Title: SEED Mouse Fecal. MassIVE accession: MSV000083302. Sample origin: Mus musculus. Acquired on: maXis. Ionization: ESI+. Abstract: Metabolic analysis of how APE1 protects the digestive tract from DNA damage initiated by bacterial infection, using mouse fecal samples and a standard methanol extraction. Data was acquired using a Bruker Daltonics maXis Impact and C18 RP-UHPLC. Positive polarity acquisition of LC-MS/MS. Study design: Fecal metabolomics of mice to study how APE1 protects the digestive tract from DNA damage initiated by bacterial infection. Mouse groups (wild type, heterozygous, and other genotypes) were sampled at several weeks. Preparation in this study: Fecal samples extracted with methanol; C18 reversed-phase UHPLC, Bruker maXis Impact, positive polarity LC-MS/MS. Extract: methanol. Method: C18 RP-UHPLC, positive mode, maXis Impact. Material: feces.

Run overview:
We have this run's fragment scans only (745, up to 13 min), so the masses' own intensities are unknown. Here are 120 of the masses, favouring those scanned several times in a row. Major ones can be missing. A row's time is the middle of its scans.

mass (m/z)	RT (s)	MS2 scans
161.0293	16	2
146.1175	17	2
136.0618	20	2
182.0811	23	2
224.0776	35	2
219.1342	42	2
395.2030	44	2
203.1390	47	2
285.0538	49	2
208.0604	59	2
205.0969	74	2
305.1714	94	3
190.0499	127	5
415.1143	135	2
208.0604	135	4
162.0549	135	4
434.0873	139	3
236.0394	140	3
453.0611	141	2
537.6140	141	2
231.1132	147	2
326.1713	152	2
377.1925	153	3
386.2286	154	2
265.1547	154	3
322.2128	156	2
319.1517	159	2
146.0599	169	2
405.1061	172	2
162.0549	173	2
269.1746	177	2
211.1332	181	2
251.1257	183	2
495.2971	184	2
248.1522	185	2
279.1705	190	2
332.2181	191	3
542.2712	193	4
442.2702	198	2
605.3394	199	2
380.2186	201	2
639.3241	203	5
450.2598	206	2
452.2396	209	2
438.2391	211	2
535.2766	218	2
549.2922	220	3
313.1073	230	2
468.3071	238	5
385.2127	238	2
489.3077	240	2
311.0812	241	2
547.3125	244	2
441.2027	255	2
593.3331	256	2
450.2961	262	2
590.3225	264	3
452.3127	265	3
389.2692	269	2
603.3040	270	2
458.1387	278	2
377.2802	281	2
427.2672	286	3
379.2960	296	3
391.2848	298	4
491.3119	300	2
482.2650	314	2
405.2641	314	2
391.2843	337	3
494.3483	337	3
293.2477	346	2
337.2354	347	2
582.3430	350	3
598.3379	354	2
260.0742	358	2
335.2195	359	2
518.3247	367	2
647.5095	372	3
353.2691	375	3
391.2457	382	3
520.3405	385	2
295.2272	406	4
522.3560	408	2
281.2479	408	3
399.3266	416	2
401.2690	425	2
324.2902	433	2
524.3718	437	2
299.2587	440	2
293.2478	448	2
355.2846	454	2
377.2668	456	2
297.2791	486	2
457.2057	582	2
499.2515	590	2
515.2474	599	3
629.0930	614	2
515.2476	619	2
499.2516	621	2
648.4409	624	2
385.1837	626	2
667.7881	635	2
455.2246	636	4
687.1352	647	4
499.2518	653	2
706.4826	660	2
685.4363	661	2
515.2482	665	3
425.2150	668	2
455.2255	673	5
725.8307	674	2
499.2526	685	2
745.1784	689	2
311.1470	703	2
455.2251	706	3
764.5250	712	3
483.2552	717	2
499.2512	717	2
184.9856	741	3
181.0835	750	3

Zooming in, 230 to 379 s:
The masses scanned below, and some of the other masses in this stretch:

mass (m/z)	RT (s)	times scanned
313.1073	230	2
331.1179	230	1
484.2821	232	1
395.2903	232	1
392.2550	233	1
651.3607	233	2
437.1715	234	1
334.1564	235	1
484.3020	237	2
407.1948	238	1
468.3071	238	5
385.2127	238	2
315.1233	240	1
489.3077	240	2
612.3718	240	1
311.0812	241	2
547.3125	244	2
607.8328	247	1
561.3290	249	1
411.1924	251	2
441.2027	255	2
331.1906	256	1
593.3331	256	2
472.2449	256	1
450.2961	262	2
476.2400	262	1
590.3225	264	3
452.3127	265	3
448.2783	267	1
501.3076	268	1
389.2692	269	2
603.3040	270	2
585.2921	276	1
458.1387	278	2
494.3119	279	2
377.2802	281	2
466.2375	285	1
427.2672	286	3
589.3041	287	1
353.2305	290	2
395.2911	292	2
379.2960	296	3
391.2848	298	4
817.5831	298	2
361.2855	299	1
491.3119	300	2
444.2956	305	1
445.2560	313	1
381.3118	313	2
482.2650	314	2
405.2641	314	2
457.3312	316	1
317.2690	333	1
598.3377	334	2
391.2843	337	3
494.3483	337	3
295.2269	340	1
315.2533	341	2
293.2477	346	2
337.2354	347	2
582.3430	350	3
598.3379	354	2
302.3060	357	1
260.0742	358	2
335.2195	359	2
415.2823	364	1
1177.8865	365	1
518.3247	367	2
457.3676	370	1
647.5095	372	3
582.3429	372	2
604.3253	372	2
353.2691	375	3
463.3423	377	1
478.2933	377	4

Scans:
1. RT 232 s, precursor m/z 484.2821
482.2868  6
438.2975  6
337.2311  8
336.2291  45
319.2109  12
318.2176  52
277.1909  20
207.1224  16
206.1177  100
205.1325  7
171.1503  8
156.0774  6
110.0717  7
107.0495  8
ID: [M+H]+ of C27H37N3O5; best candidate, uncertain: CC(=O)NCCCCN(CCCNC(=O)CCc1ccc(O)cc1)C(=O)CCc1ccc(O)cc1.
Annotated peaks:
- 107.0495 C7H7O+
- 110.0717 C5H8N3+
- 156.0774 C6H10N3O2+
- 206.1177 C12H16NO2+
- 277.1909 C16H25N2O2+
- 318.2176 C18H28N3O2+ (loss of C9H10O3)
- 336.2291 C18H30N3O3+ (loss of C9H8O2)
Candidates for C27H37N3O5 [M+H]+, with the chance of each:
- CC(=O)NCCCCN(CCCNC(=O)CCc1ccc(O)cc1)C(=O)CCc1ccc(O)cc1, p=0.63
- other, p=0.37

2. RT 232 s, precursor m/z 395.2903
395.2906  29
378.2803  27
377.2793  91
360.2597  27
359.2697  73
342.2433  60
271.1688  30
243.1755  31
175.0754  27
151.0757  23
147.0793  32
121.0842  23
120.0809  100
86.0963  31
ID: Likely formula C22H38N2O4 ([M+H]+, ion C22H39N2O4+).
Annotated peaks:
- 86.0963 C5H12N+
- 120.0809 C8H10N+
- 151.0757 C9H11O2+
- 175.0754 C11H11O2+
- 342.2433 C22H32NO2+ (loss of 2 H2O + NH3)
- 359.2697 C22H35N2O2+ (loss of 2 H2O)
- 377.2793 C22H37N2O3+ (loss of H2O)
- 395.2906 precursor
Candidates for C22H38N2O4 [M+H]+, with the chance of each:
- CCCCCC(O)C=CC1C(O)CC(=O)C1CC=CCC(=O)NCCCCN (in silico), p=0.10
- other, p=0.90

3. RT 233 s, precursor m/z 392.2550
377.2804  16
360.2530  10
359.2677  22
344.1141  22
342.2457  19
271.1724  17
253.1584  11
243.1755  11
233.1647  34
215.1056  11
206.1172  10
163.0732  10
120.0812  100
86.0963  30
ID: Likely formula C21H33N3O4 ([M+H]+, ion C21H34N3O4+).
Annotated peaks:
- 86.0963 C5H12N+
- 120.0812 C8H10N+
- 163.0732 C8H9N3O+•
- 206.1172 C12H16NO2+ (loss of C9H18N2O2)
- 215.1056 C12H13N3O+•
- 233.1647 C14H21N2O+ (loss of C7H13NO3)
- 253.1584 C18H21O+
Candidates for C21H33N3O4 [M+H]+, with the chance of each:
- Ile-Phe-Leu, CCC(C)C(N)C(=O)NC(Cc1ccccc1)C(=O)NC(CC(C)C)C(=O)O, p=0.15
- Phe-Leu-Leu, CC(C)CC(NC(=O)C(CC(C)C)NC(=O)C(N)Cc1ccccc1)C(=O)O, p=0.14
- Leu-Phe-Leu, CC(C)CC(N)C(=O)NC(Cc1ccccc1)C(=O)NC(CC(C)C)C(=O)O, p=0.10
- Phe-Ile-Leu, CCC(C)C(NC(=O)C(N)Cc1ccccc1)C(=O)NC(CC(C)C)C(=O)O, p=0.06
- Ile-Phe-Ile, CCC(C)C(N)C(=O)NC(Cc1ccccc1)C(=O)NC(C(=O)O)C(C)CC, p=0.05
- other, p=0.50

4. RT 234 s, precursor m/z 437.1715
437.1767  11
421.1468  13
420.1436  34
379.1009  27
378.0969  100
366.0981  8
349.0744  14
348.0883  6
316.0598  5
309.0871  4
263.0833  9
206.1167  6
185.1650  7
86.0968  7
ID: Losses from the precursor: C3H9N to 378.0969. Low-mass fragments fit 86.0968 C5H12N+.

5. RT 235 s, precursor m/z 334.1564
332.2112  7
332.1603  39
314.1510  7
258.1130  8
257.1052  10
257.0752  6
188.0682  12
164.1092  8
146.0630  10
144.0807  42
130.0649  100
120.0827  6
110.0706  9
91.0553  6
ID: Likely formula C20H19N3O2 ([M+H]+, ion C20H20N3O2+). Likely class: Indoles and derivatives. A better scan would help confirm this.
Annotated peaks:
- 110.0706 C5H8N3+
- 130.0649 C9H8N+
- 144.0807 C10H10N+ (loss of C10H10N2O2)

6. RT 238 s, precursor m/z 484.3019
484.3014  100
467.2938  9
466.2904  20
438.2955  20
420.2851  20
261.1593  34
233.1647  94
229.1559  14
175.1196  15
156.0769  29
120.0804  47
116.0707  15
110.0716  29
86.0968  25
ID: Losses from the precursor: H2O to 466.2904, CH2O2 to 438.2955, CH2O2 + H2O to 420.2851. Tentative formulas, best first: C24H42N3O7+, score 0.87. Top candidate: [M+H]+ of C24H41N3O7. If C24H42N3O7+: assigned ions: 466.2904 C24H40N3O6+, 438.2955 C23H40N3O5+, 420.2851 C23H38N3O4+, 261.1593 C15H21N2O2+, 233.1647 C14H21N2O+, 156.0769 C6H10N3O2+, 120.0804 C8H10N+, 116.0707 C5H10NO2+, 110.0716 C5H8N3+, 86.0968 C5H12N+.

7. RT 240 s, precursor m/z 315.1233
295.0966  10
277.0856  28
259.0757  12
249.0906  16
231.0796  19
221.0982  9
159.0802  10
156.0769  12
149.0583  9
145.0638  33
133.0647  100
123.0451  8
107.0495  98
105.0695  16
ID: Likely formula C18H18O5 ([M+H]+, ion C18H19O5+).
Annotated peaks:
- 105.0695 C8H9+
- 107.0495 C7H7O+
- 123.0451 C7H7O2+ (loss of C11H12O3)
- 133.0647 C9H9O+ (loss of C9H10O4)
- 159.0802 C11H11O+ (loss of C7H8O4)
- 231.0796 C17H11O+
- 249.0906 C17H13O2+
Candidates for C18H18O5 [M+H]+, with the chance of each:
- 5-Hydroxyenterolactone, O=C1OCC(Cc2cccc(O)c2)C1Cc1cc(O)cc(O)c1, p=0.05
- 6-Hydroxyenterolactone, O=C1OCC(Cc2cccc(O)c2)C1Cc1cc(O)ccc1O, p=0.05
- 4'-Hydroxyenterolactone, O=C1OCC(Cc2ccc(O)c(O)c2)C1Cc1cccc(O)c1, p=0.05
- 4-Hydroxyenterolactone, O=C1OCC(Cc2cccc(O)c2)C1Cc1ccc(O)c(O)c1, p=0.05
- 7-Hydroxyenterolactone, O=C1OCC(Cc2cccc(O)c2)C1C(O)c1cccc(O)c1, p=0.03
- other, p=0.77

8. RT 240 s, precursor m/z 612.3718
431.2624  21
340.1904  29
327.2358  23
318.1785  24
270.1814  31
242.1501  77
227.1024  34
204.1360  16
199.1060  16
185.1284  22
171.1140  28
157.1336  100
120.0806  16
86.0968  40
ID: Low-mass fragments fit 157.1336 C8H17N2O+, 120.0806 C8H10N+, 86.0968 C5H12N+. Commonly read as 120.0806 (phenylalanine immonium), 86.0968 (leucine or isoleucine immonium), though other structures fit.

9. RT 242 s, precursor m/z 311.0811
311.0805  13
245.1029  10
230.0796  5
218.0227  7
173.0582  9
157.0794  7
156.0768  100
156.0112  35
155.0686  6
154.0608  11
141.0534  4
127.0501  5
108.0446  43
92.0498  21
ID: [M+H]+ of C12H14N4O4S, probably Sulfadimethoxine, COc1cc(NS(=O)(=O)c2ccc(N)cc2)nc(OC)n1. Likely class: Benzene and substituted derivatives.
Annotated peaks:
- 92.0498 C6H6N+ (piece *c1ccc(N)cc1)
- 108.0446 C6H6NO+
- 127.0501 C5H7N2O2+ (loss of C7H8N2O2S)
- 154.0608 C6H8N3O2+ (piece *Nc1cc(OC)nc(OC)n1)
- 156.0112 C6H6NO2S+ (piece *S(=O)(=O)c1ccc(N)cc1)
- 156.0768 C6H10N3O2+ (piece *Nc1cc(OC)nc(OC)n1)
- 218.0227 C6H8N3O4S+ (piece *S(=O)(=O)Nc1cc(OC)nc(OC)n1)
- 245.1029 C12H13N4O2+ (loss of H2O2S)
- 311.0805 precursor
Candidates for C12H14N4O4S [M+H]+, with the chance of each:
- Sulfadimethoxine, COc1cc(NS(=O)(=O)c2ccc(N)cc2)nc(OC)n1, p=0.79
- sulphamoprine, COc1cc(OC)nc(NS(=O)(=O)c2ccc(N)cc2)n1, p=0.09
- Sulfadoxine, COc1ncnc(NS(=O)(=O)c2ccc(N)cc2)c1OC, p=0.05
- other, p=0.07

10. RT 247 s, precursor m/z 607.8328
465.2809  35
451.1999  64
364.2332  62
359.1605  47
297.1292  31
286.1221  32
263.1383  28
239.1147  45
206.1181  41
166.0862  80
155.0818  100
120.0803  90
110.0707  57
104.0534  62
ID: Low-mass fragments fit 155.0818 C7H11N2O2+.

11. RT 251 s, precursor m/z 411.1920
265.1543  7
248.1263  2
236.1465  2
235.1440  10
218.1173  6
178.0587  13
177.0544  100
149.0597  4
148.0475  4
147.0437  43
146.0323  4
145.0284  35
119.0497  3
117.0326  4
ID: [M+H]+ of C23H26N2O5, probably COc1cc(C=CC(=O)NCCCCNC(=O)C=Cc2ccc(O)cc2)ccc1O. Likely class: Cinnamic acids and derivatives.
Annotated peaks:
- 117.0326 C8H5O+
- 145.0284 C9H5O2+
- 147.0437 C9H7O2+ coumaroyl acylium
- 149.0597 C9H9O2+
- 177.0544 C10H9O3+ feruloyl acylium
- 218.1173 C13H16NO2+ (piece *CCCCNC(=O)C=Cc1ccc(O)cc1)
- 235.1440 C13H19N2O2+ (piece *NCCCCNC(=O)C=Cc1ccc(O)cc1)
- 265.1543 C14H21N2O3+ (loss of C9H6O2)
Candidates for C23H26N2O5 [M+H]+, with the chance of each:
- COc1cc(C=CC(=O)NCCCCNC(=O)C=Cc2ccc(O)cc2)ccc1O, p=0.72
- Coumaroyl feruloylputrescine, COc1cc(C=CC(=O)N(CCCCN)C(=O)C=Cc2ccc(O)cc2)ccc1O, p=0.04
- other, p=0.24

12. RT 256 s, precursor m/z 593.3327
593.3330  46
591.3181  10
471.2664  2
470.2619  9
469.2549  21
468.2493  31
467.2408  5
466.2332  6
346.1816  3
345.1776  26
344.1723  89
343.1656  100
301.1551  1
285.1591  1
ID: Likely formula C33H44N4O6 ([M+H]+, ion C33H45N4O6+). Likely class: Tetrapyrroles and derivatives.
Annotated peaks:
- 343.1656 C19H23N2O4+
- 344.1723 C19H24N2O4+•
- 466.2332 C26H32N3O5+ (loss of C7H13NO)
- 468.2493 C26H34N3O5+ (loss of C7H11NO)
- 593.3330 precursor
Candidates for C33H44N4O6 [M+H]+, with the chance of each:
- CCC1=C(C)C(=O)NC1CC1=NC(=Cc2[nH]c(CC3NC(=O)C(CC)C3C)c(C)c2CCC(=O)O)C(CCC(=O)O)=C1C (in silico), p=0.12
- CCC=C(C)C(Cc1[nH]c(C=C2N=C(CC3NC(=O)C(C)=C3CC)C(C)=C2CCC(=O)O)c(CCC(=O)O)c1C)NC=O, p=0.04
- other, p=0.84

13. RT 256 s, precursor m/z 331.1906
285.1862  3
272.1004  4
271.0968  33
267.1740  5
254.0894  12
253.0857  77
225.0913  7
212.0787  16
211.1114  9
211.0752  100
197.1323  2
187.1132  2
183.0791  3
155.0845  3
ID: Composition C20H27O4+; not identified further. A better scan would help confirm this. Much of the strong signal is not assigned to this ion.

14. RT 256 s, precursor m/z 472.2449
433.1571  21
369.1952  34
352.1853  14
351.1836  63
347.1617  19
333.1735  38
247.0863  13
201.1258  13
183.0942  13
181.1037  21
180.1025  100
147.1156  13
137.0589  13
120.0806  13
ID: Tentative composition C25H34N3O6+. This ion alone may not settle the call.
Annotated peaks:
- 120.0806 C8H10N+
- 137.0589 C8H9O2+
- 180.1025 C10H14NO2+
- 201.1258 C12H15N3+•
- 247.0863 C16H11N2O+
- 333.1735 C22H23NO2+•
- 351.1836 C22H25NO3+•

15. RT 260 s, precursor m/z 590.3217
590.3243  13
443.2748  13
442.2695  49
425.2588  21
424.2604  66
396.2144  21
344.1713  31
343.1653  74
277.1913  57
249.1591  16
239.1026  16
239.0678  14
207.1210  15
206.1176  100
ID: Tentative composition C34H44N3O6+.
Annotated peaks:
- 206.1176 C12H16NO2+
- 239.1026 C11H15N2O4+
- 249.1591 C14H21N2O2+
- 277.1913 C16H25N2O2+
- 343.1653 C19H23N2O4+
- 396.2144 C19H30N3O6+ (loss of C15H14)
- 424.2604 C25H34N3O3+ (loss of C9H10O3)
- 425.2588 C29H33N2O+ (loss of C5H11NO5)
- 442.2695 C25H36N3O4+ (loss of C9H8O2)
- 590.3243 precursor
Candidates for C34H43N3O6 [M+H]+, with the chance of each:
- O=C(CCc1ccc(O)cc1)NCCCCN(CCCNC(=O)CCc1ccc(O)cc1)C(=O)CCc1ccc(O)cc1 (in silico), p=0.14
- other, p=0.86

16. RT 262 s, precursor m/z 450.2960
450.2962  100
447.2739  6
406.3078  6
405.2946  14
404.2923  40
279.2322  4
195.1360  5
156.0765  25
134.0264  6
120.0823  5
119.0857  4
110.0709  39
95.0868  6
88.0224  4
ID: Likely formula C24H39N3O5 ([M+H]+, ion C24H40N3O5+). Likely class: Carboxylic acids and derivatives. A better scan would help confirm this.
Annotated peaks:
- 110.0709 C5H8N3+
- 119.0857 C9H11+
- 156.0765 C6H10N3O2+
- 195.1360 C10H17N3O+•
- 279.2322 C18H31O2+ (loss of C6H9N3O3)
- 404.2923 C23H38N3O3+ (loss of CH2O2)
- 406.3078 C23H40N3O3+ (loss of CO2)
- 450.2962 precursor

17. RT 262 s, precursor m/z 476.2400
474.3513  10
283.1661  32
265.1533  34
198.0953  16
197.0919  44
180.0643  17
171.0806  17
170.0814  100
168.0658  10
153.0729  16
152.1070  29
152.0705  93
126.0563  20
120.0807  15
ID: Low-mass fragments fit 170.0814 C8H12NO3+, 168.0658 C8H10NO3+, 152.1070 C9H14NO+, 152.0705 C8H10NO2+, 120.0807 C8H10N+. Commonly read as 120.0807 (phenylalanine immonium), though other structures fit.

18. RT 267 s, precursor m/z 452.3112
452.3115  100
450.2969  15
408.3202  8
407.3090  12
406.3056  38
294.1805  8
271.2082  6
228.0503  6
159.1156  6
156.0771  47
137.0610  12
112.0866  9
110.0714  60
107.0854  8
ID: Likely formula C24H41N3O5 ([M+H]+, ion C24H42N3O5+). A better scan would help confirm this.
Annotated peaks:
- 107.0854 C8H11+
- 110.0714 C5H8N3+
- 112.0866 C5H10N3+
- 156.0771 C6H10N3O2+
- 294.1805 C15H24N3O3+ (loss of C9H18O2)
- 406.3056 C23H40N3O3+ (loss of CH2O2)
- 452.3115 precursor

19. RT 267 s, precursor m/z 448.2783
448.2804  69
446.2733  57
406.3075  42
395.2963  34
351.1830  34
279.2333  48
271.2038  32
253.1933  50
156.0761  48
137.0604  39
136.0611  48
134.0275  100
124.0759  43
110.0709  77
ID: Low-mass fragments fit 124.0759 C7H10NO+, 110.0709 C5H8N3+. Commonly read as 110.0709 (histidine immonium), though other structures fit.

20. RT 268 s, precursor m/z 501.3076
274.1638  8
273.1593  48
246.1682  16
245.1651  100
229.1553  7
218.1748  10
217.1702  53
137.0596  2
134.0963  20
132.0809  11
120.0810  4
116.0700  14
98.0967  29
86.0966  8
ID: Low-mass fragments fit 134.0963 C9H12N+, 132.0809 C9H10N+, 98.0967 C6H12N+, 86.0966 C5H12N+. Tentative formulas, best first: C27H41N4O5+, score 0.21.

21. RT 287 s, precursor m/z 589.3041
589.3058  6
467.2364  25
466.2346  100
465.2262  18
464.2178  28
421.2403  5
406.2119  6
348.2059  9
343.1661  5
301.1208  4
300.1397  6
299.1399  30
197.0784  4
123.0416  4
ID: Likely formula C33H40N4O6 ([M+H]+, ion C33H41N4O6+). Likely class: Tetrapyrroles and derivatives.
Annotated peaks:
- 299.1399 C17H19N2O3+
- 343.1661 C19H23N2O4+
- 406.2119 C24H28N3O3+ (loss of C9H13NO3)
- 464.2178 C26H30N3O5+ (loss of C7H11NO)
- 466.2346 C26H32N3O5+ (loss of C7H9NO)
- 589.3058 precursor
Candidates for C33H40N4O6 [M+H]+, with the chance of each:
- CC=C1C(=CC2=NC(=Cc3[nH]c(CC4NC(=O)C(CC)=C4C)c(C)c3CCC(=O)O)C(CCC(=O)O)=C2C)NC(=O)C1C (in silico), p=0.12
- other, p=0.88

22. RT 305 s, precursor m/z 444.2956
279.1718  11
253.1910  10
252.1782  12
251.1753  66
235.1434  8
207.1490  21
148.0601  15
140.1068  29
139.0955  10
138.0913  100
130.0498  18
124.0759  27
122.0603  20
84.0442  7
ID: Tentatively 2-(17-carboxyheptadecanoylamino)pentanedioic acid, O=C(O)CCCCCCCCCCCCCCCCC(=O)NC(CCC(=O)O)C(=O)O or a related isomer (C23H41NO7, [M+H]+). Likely class: Carboxylic acids and derivatives.
Annotated peaks:
- 84.0442 C4H6NO+
- 122.0603 C7H8NO+
- 124.0759 C7H10NO+
- 130.0498 C5H8NO3+
- 138.0913 C8H12NO+
- 140.1068 C8H14NO+
- 148.0601 C5H10NO4+
Candidates for C23H41NO7 [M+H]+, with the chance of each:
- 2-(17-carboxyheptadecanoylamino)pentanedioic acid, O=C(O)CCCCCCCCCCCCCCCCC(=O)NC(CCC(=O)O)C(=O)O, p=0.14
- O=C(O)CCC(NC(=O)CCCCCCCC1OC1CCCCCCCCO)C(=O)O (in silico), p=0.05
- other, p=0.81

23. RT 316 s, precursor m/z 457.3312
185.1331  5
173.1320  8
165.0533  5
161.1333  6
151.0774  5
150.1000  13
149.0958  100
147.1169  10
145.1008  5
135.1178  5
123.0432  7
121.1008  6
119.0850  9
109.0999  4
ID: Tentative composition C29H45O4+.
Annotated peaks:
- 119.0850 C9H11+
- 121.1008 C9H13+
- 123.0432 C7H7O2+
- 135.1178 C10H15+
- 145.1008 C11H13+
- 147.1169 C11H15+
- 149.0958 C10H13O+
- 161.1333 C12H17+
- 173.1320 C13H17+
- 185.1331 C14H17+

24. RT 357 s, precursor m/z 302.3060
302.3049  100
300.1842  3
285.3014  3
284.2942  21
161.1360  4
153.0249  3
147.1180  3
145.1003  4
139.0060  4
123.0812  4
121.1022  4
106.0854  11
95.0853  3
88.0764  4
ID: Tentative composition C18H40NO2+.
Annotated peaks:
- 88.0764 C4H10NO+
- 95.0853 C7H11+
- 106.0854 C4H12NO2+ (loss of C14H28)
- 121.1022 C9H13+
- 284.2942 C18H38NO+ (loss of H2O)
- 302.3049 precursor

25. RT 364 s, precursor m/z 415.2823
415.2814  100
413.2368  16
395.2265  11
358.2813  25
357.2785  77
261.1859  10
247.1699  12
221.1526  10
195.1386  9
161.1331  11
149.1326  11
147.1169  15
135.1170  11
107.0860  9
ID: [M+Na]+ of C24H40O4: ChenoDeoxyCholic acid, CC(CCC(=O)O)C1CCC2C3C(O)CC4CC(O)CCC4(C)C3CCC12C, or an isomer much like it. Likely class: Steroids and steroid derivatives.
Annotated peaks:
- 107.0860 C8H11+
- 135.1170 C10H15+
- 147.1169 C11H15+
- 149.1326 C11H17+
- 161.1331 C12H17+
- 195.1386 C12H19O2+
- 247.1699 C16H23O2+ (loss of C8H17NaO2)
- 261.1859 C17H25O2+ (loss of C7H15NaO2)
- 357.2785 C24H37O2+
- 415.2814 precursor

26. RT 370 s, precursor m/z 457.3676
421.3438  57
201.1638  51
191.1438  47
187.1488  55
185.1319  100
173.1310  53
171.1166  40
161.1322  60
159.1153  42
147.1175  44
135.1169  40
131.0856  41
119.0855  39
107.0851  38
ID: Composition C30H49O3+; not identified further.
Annotated peaks:
- 107.0851 C8H11+
- 119.0855 C9H11+
- 131.0856 C10H11+
- 135.1169 C10H15+
- 147.1175 C11H15+
- 161.1322 C12H17+
- 171.1166 C13H15+
- 185.1319 C14H17+
- 187.1488 C14H19+
- 191.1438 C13H19O+
- 201.1638 C15H21+

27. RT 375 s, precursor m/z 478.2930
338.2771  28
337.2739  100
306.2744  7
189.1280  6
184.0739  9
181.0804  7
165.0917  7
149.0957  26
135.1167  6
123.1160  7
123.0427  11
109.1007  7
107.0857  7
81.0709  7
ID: Composition C23H45NO7P+; not identified further. Likely class: Glycerophospholipids.
Annotated peaks:
- 81.0709 C6H9+
- 107.0857 C8H11+
- 109.1007 C8H13+
- 123.1160 C9H15+
- 135.1167 C10H15+
- 149.0957 C10H13O+
- 165.0917 C10H13O2+
- 184.0739 C5H15NO4P+
- 189.1280 C13H17O+
- 337.2739 C21H37O3+ (loss of C2H8NO4P)

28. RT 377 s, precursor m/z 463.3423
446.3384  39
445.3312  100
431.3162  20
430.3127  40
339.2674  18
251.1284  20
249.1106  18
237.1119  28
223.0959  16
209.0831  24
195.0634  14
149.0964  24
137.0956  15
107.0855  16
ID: Composition C28H47O5+; not identified further.
Annotated peaks:
- 107.0855 C8H11+
- 137.0956 C9H13O+
- 149.0964 C10H13O+
- 223.0959 C12H15O4+
- 237.1119 C13H17O4+
- 251.1284 C14H19O4+
- 445.3312 C28H45O4+ (loss of H2O)
- 446.3384 C28H46O4+•
Candidates for C28H46O5 [M+H]+, with the chance of each:
- CC(CCC(=O)OCC=CCO)C1CCC2C3CCC4CC(O)CCC4(C)C3CC(O)C12C, p=0.06
- Hippuristanol, CC1CC2(OC3CC4C5CCC6CC(O)CCC6(C)C5C(O)CC4(C)C3C2(C)O)OC1(C)C, p=0.04
- CC(CCC(=O)OCC=CCO)C1CCC2C3C(O)CC4CC(O)CCC4(C)C3CCC12C, p=0.04
- other, p=0.86

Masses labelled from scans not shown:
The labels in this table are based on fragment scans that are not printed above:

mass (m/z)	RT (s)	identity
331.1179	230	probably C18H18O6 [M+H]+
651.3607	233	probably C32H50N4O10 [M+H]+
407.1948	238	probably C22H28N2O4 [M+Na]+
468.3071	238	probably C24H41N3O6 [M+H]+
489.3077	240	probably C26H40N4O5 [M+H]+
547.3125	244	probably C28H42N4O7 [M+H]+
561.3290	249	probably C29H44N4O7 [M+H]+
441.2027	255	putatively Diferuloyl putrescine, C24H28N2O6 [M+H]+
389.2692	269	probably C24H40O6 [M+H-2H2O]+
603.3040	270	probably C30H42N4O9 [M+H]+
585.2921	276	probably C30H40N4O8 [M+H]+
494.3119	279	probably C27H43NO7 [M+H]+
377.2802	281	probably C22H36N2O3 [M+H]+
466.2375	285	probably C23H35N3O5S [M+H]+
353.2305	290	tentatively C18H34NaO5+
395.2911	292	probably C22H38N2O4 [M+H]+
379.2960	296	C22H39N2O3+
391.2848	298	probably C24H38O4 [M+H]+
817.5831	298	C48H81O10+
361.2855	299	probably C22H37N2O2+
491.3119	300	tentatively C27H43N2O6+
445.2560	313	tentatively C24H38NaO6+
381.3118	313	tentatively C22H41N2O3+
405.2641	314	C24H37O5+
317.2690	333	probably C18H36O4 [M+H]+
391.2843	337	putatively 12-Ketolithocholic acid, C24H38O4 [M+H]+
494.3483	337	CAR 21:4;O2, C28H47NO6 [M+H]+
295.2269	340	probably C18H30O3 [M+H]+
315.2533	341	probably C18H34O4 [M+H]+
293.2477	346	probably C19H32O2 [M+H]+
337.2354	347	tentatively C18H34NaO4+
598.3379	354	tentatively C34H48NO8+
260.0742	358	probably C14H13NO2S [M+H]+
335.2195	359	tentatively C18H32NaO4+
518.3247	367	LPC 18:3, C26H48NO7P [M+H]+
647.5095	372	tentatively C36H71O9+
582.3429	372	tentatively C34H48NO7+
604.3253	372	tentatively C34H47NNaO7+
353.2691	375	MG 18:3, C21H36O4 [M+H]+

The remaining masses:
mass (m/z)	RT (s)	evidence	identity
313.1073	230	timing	probably [M+H-H2O]+ of the molecule that gives 331.1179 (C18H18O6)
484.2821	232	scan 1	tentatively CC(=O)NCCCCN(CCCNC(=O)CCc1ccc(O)cc1)C(=O)CCc1ccc(O)cc1, C27H37N3O5 [M+H]+
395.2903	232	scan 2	probably C22H38N2O4 [M+H]+
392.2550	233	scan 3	probably C21H33N3O4 [M+H]+
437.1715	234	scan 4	not assigned
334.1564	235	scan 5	probably C20H19N3O2 [M+H]+
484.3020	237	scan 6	not assigned
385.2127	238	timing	probably [M+H]+ of the molecule that gives 407.1948 (C22H28N2O4)
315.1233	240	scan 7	probably C18H18O5 [M+H]+
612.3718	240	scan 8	not assigned
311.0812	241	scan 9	likely Sulfadimethoxine, C12H14N4O4S [M+H]+, often an added standard
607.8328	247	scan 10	not assigned
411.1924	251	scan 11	likely COc1cc(C=CC(=O)NCCCCNC(=O)C=Cc2ccc(O)cc2)ccc1O, C23H26N2O5 [M+H]+
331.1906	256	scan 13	probably C20H27O4+ (the spectrum may be mixed)
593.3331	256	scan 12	probably C33H44N4O6 [M+H]+
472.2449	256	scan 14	tentatively C25H34N3O6+
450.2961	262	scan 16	probably C24H39N3O5 [M+H]+
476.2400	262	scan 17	not assigned
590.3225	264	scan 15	tentatively C34H44N3O6+
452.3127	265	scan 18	probably C24H41N3O5 [M+H]+
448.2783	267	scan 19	not assigned
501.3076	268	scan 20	not assigned
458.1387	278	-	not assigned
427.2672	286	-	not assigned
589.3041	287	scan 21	probably C33H40N4O6 [M+H]+
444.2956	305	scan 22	tentatively 2-(17-carboxyheptadecanoylamino)pentanedioic acid or an isomer, C23H41NO7 [M+H]+
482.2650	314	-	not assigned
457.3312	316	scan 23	tentatively C29H45O4+
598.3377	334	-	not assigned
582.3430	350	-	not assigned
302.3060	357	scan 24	tentatively C18H40NO2+
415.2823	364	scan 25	ChenoDeoxyCholic acid or an isomer, C24H40O4 [M+Na]+
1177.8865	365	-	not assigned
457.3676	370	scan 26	C30H49O3+
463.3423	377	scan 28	C28H47O5+
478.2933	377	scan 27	C23H45NO7P+

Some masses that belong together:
- At 230 s, 2 masses probably come from one molecule, C18H18O6: 331.1179 [M+H]+ and 313.1073 [M+H-H2O]+.
- At 238 s, 2 masses probably come from one molecule, C22H28N2O4: 407.1948 [M+Na]+ and 385.2127 [M+H]+.